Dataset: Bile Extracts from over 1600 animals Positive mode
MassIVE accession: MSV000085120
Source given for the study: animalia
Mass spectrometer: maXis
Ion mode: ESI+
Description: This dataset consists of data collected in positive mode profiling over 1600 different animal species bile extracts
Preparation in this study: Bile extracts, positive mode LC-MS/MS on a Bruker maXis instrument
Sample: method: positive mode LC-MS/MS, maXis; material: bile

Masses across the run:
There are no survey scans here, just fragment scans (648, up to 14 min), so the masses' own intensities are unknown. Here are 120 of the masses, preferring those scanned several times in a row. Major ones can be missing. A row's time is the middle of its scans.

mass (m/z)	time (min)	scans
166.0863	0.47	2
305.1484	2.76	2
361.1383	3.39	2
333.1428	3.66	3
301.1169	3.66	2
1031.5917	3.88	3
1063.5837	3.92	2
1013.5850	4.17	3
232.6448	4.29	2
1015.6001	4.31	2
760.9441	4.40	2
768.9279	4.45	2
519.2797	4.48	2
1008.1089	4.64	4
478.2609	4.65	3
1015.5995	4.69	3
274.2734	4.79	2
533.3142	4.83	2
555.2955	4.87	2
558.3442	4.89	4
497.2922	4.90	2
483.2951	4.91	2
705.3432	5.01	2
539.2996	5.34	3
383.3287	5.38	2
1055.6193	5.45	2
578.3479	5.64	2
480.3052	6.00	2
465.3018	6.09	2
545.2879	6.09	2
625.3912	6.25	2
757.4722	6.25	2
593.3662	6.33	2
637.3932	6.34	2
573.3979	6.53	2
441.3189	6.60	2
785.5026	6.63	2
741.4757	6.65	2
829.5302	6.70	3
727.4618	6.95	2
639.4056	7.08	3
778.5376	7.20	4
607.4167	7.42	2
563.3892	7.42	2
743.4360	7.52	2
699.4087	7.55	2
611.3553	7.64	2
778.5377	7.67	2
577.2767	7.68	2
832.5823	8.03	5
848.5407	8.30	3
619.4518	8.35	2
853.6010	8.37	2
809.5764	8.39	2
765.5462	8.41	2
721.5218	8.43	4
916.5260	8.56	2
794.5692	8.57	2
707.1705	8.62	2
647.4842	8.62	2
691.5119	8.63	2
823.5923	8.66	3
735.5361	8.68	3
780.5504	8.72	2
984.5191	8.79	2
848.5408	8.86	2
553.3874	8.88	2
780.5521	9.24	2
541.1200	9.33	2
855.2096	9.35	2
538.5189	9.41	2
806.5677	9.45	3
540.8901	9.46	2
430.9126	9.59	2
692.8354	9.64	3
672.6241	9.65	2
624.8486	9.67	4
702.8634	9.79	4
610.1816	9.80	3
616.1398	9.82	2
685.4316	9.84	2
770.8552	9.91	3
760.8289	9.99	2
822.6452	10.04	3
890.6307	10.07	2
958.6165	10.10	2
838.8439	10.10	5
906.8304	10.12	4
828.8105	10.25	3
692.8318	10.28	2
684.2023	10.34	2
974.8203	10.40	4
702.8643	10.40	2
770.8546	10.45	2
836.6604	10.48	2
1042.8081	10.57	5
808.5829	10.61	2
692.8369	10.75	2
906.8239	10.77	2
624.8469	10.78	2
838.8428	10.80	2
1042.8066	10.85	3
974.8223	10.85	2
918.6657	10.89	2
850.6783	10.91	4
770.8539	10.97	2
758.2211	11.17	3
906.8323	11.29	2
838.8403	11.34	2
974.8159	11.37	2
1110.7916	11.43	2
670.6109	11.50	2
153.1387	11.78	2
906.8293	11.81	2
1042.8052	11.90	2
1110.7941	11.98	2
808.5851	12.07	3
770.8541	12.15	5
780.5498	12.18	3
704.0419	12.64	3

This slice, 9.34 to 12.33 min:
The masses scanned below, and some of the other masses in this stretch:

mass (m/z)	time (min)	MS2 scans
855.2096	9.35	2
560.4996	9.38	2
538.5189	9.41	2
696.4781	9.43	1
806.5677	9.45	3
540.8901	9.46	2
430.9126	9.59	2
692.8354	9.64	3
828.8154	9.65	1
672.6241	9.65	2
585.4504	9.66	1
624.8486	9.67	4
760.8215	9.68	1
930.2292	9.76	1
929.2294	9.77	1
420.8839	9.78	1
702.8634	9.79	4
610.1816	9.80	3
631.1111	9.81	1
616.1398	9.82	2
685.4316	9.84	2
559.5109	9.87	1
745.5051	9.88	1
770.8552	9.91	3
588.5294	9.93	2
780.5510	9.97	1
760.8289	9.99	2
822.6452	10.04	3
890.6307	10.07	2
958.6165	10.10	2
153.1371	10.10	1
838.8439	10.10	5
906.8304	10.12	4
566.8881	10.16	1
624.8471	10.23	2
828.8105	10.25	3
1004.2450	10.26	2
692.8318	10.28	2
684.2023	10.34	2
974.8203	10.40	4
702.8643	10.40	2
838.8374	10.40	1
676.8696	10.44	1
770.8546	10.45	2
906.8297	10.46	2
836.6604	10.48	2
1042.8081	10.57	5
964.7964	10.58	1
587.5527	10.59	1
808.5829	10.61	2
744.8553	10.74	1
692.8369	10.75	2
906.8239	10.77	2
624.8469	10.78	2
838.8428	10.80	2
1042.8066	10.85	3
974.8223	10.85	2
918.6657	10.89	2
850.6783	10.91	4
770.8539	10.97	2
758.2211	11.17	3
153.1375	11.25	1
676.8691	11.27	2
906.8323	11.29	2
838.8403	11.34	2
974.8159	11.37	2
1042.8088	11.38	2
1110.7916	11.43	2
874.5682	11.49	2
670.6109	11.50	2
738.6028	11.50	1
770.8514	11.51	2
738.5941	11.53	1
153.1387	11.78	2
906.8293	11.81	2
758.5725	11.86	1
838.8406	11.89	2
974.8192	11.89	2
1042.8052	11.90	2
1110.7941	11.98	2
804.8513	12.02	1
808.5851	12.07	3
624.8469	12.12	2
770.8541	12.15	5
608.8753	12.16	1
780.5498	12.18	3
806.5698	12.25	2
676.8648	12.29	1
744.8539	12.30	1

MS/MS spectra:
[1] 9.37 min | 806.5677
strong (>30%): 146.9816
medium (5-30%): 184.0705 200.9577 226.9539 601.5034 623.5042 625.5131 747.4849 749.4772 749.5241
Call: Best ion formula, uncertain: C46H81NO8P+. Some main peaks are unassigned, so the spectrum may be mixed.

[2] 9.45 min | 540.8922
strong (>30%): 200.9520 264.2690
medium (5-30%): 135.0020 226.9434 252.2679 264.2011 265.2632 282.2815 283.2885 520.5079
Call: Reads as inorganic or metal-containing ion. A better scan would help confirm this.

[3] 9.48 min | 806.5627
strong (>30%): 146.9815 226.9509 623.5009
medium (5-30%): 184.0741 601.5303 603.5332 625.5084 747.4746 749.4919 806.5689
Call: Best ion formula, uncertain: C46H81NO8P+. A better scan would help confirm this.

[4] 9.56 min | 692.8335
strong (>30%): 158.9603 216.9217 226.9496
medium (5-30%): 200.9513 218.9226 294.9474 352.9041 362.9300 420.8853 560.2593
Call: Reads as inorganic or metal-containing ion. A better scan would help confirm this.

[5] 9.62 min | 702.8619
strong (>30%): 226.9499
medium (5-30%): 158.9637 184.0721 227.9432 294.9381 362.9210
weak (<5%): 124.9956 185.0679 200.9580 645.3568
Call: Reads as salt cluster ion. A better scan would help confirm this.

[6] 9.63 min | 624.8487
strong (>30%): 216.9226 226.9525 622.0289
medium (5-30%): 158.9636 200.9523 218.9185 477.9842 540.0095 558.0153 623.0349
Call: Reads as inorganic or metal-containing ion. A better scan would help confirm this.

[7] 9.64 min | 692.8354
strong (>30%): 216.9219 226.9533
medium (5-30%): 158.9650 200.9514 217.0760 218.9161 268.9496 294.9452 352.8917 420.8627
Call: Reads as inorganic or metal-containing ion.

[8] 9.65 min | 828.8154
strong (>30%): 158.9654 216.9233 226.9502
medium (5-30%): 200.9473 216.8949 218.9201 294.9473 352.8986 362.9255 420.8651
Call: Likely salt cluster ion: C11H11O22ClNa13+. A better scan would help confirm this.

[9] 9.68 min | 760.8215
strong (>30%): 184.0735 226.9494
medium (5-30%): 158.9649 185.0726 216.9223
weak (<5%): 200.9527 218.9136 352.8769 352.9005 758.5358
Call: Likely salt cluster ion: C10H10O20ClNa12+. A better scan would help confirm this.

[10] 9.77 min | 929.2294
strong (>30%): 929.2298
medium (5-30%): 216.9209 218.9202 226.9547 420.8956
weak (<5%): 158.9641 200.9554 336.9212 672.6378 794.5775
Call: Reads as siloxane background ion. A better scan would help confirm this.

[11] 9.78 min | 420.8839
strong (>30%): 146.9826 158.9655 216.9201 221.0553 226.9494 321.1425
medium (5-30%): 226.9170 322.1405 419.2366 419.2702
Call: Reads as inorganic or metal-containing ion.

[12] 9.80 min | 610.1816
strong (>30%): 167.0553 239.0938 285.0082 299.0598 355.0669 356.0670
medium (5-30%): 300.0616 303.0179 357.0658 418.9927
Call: Reads as siloxane background ion.

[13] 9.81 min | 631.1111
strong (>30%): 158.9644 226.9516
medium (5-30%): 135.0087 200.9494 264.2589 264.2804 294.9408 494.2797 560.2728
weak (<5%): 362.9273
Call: Reads as inorganic or metal-containing ion.

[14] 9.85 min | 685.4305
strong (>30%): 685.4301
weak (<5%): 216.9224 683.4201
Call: Composition C42H63NaO4P+; not identified further. This ion alone may not settle the call.

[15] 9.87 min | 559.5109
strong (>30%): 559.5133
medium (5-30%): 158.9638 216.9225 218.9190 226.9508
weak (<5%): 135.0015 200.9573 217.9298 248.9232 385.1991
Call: Reads as inorganic or metal-containing ion.

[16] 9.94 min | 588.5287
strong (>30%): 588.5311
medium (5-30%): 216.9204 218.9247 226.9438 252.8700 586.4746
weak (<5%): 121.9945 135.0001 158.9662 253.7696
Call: Best ion formula, uncertain: C38H70NO3+. A better scan would help confirm this.

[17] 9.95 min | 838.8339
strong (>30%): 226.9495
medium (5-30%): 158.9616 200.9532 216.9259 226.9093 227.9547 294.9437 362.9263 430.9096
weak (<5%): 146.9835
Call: Reads as salt cluster ion.

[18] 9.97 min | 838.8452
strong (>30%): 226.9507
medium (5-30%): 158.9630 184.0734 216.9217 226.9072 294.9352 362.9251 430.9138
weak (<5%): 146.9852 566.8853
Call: Likely salt cluster ion: C12H8O20F6Na11+.

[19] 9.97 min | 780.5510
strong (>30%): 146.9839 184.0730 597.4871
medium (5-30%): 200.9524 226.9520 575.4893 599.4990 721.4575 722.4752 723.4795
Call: C44H79NO8P+; most likely C44H78NO8P as [M+H]+. No structure assigned. Likely class: Glycerophospholipids.
Fragment ions: 146.9839 = C4H4O4P+; 184.0730 = C5H15NO4P+; 722.4752 = C40H69NO8P+ loss of C4H10

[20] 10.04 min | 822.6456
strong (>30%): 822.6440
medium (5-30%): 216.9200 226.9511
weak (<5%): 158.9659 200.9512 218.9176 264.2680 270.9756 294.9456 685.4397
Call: Best ion formula, uncertain: C46H89NNaO9+. This ion alone may not settle the call.

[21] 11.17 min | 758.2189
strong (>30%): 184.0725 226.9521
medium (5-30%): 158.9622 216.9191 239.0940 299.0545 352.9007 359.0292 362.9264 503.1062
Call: Reads as siloxane background ion. A better scan would help confirm this.

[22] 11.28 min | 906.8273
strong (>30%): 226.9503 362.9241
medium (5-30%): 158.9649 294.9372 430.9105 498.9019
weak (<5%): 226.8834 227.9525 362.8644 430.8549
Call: Reads as salt cluster ion.

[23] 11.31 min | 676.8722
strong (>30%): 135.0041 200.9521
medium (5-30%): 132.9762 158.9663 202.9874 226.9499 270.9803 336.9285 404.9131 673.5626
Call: Reads as inorganic or metal-containing ion.

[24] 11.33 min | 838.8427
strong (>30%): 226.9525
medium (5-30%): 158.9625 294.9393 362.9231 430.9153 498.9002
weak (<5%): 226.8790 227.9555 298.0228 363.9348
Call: Reads as salt cluster ion.

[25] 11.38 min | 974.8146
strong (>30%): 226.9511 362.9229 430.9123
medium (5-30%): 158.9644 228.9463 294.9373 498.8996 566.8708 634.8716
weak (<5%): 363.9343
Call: Reads as salt cluster ion.

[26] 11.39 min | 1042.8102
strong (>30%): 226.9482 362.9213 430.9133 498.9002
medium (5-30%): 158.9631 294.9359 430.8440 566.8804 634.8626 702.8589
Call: Likely salt cluster ion: C15H13O28F3Na15+.

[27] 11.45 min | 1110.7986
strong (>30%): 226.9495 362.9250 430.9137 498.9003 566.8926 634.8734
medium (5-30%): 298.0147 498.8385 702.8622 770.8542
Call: Likely salt cluster ion: C16H12O28F6Na15+.

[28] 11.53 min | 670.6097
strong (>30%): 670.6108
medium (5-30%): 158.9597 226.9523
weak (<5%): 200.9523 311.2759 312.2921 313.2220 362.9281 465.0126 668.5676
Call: Best ion formula, uncertain: C42H81NNaO3+. This ion alone may not settle the call.

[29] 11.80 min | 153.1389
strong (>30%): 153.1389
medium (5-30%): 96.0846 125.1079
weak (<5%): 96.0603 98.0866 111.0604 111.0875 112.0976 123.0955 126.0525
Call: Composition C9H17N2+; not identified further. A better scan would help confirm this.

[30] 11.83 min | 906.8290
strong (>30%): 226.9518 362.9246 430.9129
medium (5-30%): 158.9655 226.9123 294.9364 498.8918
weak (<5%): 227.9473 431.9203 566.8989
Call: Reads as salt cluster ion.

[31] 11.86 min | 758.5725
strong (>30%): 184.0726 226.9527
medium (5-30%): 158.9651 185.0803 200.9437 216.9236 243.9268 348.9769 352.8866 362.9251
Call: Tentatively the lipid PC 34:2 (C42H80NO8P, [M+H]+). A better scan would help confirm this.
Fragment ions: 184.0726 = C5H15NO4P+; 185.0803 = C9H13O4+

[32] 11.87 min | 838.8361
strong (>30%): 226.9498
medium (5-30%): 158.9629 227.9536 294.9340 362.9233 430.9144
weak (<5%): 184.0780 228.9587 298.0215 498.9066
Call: Reads as salt cluster ion.

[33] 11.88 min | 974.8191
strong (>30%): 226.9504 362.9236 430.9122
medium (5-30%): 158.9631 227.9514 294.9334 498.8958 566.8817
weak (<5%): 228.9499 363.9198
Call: Best ion formula, uncertain: C63H108NO6+. A better scan would help confirm this. Some main peaks are unassigned, so the spectrum may be mixed.

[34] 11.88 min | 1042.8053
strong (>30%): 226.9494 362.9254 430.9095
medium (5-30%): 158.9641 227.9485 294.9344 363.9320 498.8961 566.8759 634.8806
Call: Reads as salt cluster ion.

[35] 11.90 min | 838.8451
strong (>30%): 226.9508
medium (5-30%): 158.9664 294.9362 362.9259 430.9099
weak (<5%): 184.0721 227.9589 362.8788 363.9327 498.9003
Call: Likely salt cluster ion: C12H8O20F6Na11+.

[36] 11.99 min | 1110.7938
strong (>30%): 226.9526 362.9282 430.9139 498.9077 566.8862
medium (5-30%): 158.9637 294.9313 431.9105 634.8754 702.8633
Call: Reads as salt cluster ion.

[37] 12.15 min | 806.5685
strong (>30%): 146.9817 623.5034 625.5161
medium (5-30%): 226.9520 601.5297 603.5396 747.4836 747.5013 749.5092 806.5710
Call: Best ion formula, uncertain: C46H81NO8P+.

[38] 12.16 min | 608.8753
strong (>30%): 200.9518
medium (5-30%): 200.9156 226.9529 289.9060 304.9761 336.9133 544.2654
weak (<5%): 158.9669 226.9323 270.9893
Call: Reads as inorganic or metal-containing ion.

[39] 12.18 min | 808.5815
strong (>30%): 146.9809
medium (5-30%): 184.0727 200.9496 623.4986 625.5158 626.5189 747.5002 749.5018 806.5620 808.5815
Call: C44H84NNaO8P+; most likely C44H84NO8P as [M+Na]+. No structure assigned. Likely class: Glycerophospholipids. A better scan would help confirm this.
Fragment ions: 146.9809 = C2H5NaO4P+; 749.5018 = C41H75NaO8P+ loss of C3H9N; 808.5815 = C44H84NNaO8P+ precursor

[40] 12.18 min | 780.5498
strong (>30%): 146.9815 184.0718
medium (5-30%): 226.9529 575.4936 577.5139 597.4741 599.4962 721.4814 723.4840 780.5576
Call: Best ion formula, uncertain: C42H80NNaO8P+. Likely class: Glycerophospholipids.
Fragment ions: 146.9815 = C2H5NaO4P+; 721.4814 = C39H71NaO8P+ loss of C3H9N; 780.5576 = C42H80NNaO8P+ precursor

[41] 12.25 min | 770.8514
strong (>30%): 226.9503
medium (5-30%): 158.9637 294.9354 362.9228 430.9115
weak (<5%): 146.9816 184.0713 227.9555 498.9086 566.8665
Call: Reads as salt cluster ion. A better scan would help confirm this.

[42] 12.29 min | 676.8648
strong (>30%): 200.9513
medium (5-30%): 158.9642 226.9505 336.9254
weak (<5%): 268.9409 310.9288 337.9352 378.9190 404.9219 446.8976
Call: Reads as inorganic or metal-containing ion.

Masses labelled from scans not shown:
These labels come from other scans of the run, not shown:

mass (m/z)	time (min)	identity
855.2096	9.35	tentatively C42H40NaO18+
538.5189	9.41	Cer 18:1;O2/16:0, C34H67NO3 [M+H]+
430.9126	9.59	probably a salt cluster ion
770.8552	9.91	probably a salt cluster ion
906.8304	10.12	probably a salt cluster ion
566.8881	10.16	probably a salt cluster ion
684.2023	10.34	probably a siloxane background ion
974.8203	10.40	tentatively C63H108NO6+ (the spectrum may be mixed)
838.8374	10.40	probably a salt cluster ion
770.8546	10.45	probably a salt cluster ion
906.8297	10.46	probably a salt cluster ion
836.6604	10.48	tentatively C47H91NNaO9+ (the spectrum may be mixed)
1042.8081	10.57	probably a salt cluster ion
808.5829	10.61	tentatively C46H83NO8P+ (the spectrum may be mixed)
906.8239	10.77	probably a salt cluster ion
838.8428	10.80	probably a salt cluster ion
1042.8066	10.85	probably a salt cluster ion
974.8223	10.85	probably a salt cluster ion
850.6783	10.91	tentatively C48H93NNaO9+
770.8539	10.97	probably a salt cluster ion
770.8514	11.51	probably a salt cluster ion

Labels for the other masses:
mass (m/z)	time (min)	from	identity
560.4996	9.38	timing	probably [M+Na]+ of the molecule that gives 538.5189 (Cer 18:1;O2/16:0)
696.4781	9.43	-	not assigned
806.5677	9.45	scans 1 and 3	tentatively C46H81NO8P+ (the spectrum may be mixed)
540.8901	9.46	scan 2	probably an inorganic or metal-containing ion
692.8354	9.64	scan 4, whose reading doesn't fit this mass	not assigned
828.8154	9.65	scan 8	probably a salt cluster ion
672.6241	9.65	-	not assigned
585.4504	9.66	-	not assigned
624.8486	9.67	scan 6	probably an inorganic or metal-containing ion
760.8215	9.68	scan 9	probably a salt cluster ion
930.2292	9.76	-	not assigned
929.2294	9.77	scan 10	probably a siloxane background ion
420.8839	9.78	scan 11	probably an inorganic or metal-containing ion
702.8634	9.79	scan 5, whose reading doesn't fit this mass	not assigned
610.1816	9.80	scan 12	probably a siloxane background ion
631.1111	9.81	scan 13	probably an inorganic or metal-containing ion
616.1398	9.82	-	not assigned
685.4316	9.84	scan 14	probably C42H63NaO4P+
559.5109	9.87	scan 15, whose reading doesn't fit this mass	not assigned
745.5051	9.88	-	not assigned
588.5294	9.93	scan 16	tentatively C38H70NO3+
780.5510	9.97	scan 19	probably C44H78NO8P [M+H]+
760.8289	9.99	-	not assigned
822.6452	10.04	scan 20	tentatively C46H89NNaO9+
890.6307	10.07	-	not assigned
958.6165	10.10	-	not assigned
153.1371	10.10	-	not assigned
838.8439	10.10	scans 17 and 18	probably a salt cluster ion
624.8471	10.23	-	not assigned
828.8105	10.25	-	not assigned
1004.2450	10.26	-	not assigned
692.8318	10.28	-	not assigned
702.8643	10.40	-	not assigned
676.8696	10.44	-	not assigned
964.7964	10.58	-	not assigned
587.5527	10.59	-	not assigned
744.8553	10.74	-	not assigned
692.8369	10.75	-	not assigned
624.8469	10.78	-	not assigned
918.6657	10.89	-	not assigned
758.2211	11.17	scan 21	probably a siloxane background ion
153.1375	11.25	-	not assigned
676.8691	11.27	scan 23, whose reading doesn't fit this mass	not assigned
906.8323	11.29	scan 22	probably a salt cluster ion
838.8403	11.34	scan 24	probably a salt cluster ion
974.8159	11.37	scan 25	probably a salt cluster ion
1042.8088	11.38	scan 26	probably a salt cluster ion
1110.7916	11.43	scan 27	probably a salt cluster ion
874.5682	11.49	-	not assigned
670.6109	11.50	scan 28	tentatively C42H81NNaO3+
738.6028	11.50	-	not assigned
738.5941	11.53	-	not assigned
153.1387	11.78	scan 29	probably C9H17N2+
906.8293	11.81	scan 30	probably a salt cluster ion
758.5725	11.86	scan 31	tentatively PC 34:2, C42H80NO8P [M+H]+
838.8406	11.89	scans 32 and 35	probably a salt cluster ion
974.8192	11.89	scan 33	tentatively C63H108NO6+ (the spectrum may be mixed)
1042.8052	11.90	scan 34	probably a salt cluster ion
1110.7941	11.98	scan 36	probably a salt cluster ion
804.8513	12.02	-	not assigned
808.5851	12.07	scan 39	probably C44H84NO8P [M+Na]+
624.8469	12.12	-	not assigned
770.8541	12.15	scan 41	probably a salt cluster ion
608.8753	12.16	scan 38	probably an inorganic or metal-containing ion
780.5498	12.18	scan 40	tentatively C42H80NNaO8P+
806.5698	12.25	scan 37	tentatively C46H81NO8P+
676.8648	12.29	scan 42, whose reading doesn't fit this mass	not assigned
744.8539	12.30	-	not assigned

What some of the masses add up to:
- At 9.41 min, 2 masses probably come from one molecule, Cer 18:1;O2/16:0 (C34H67NO3): 538.5189 [M+H]+ and 560.4996 [M+Na]+.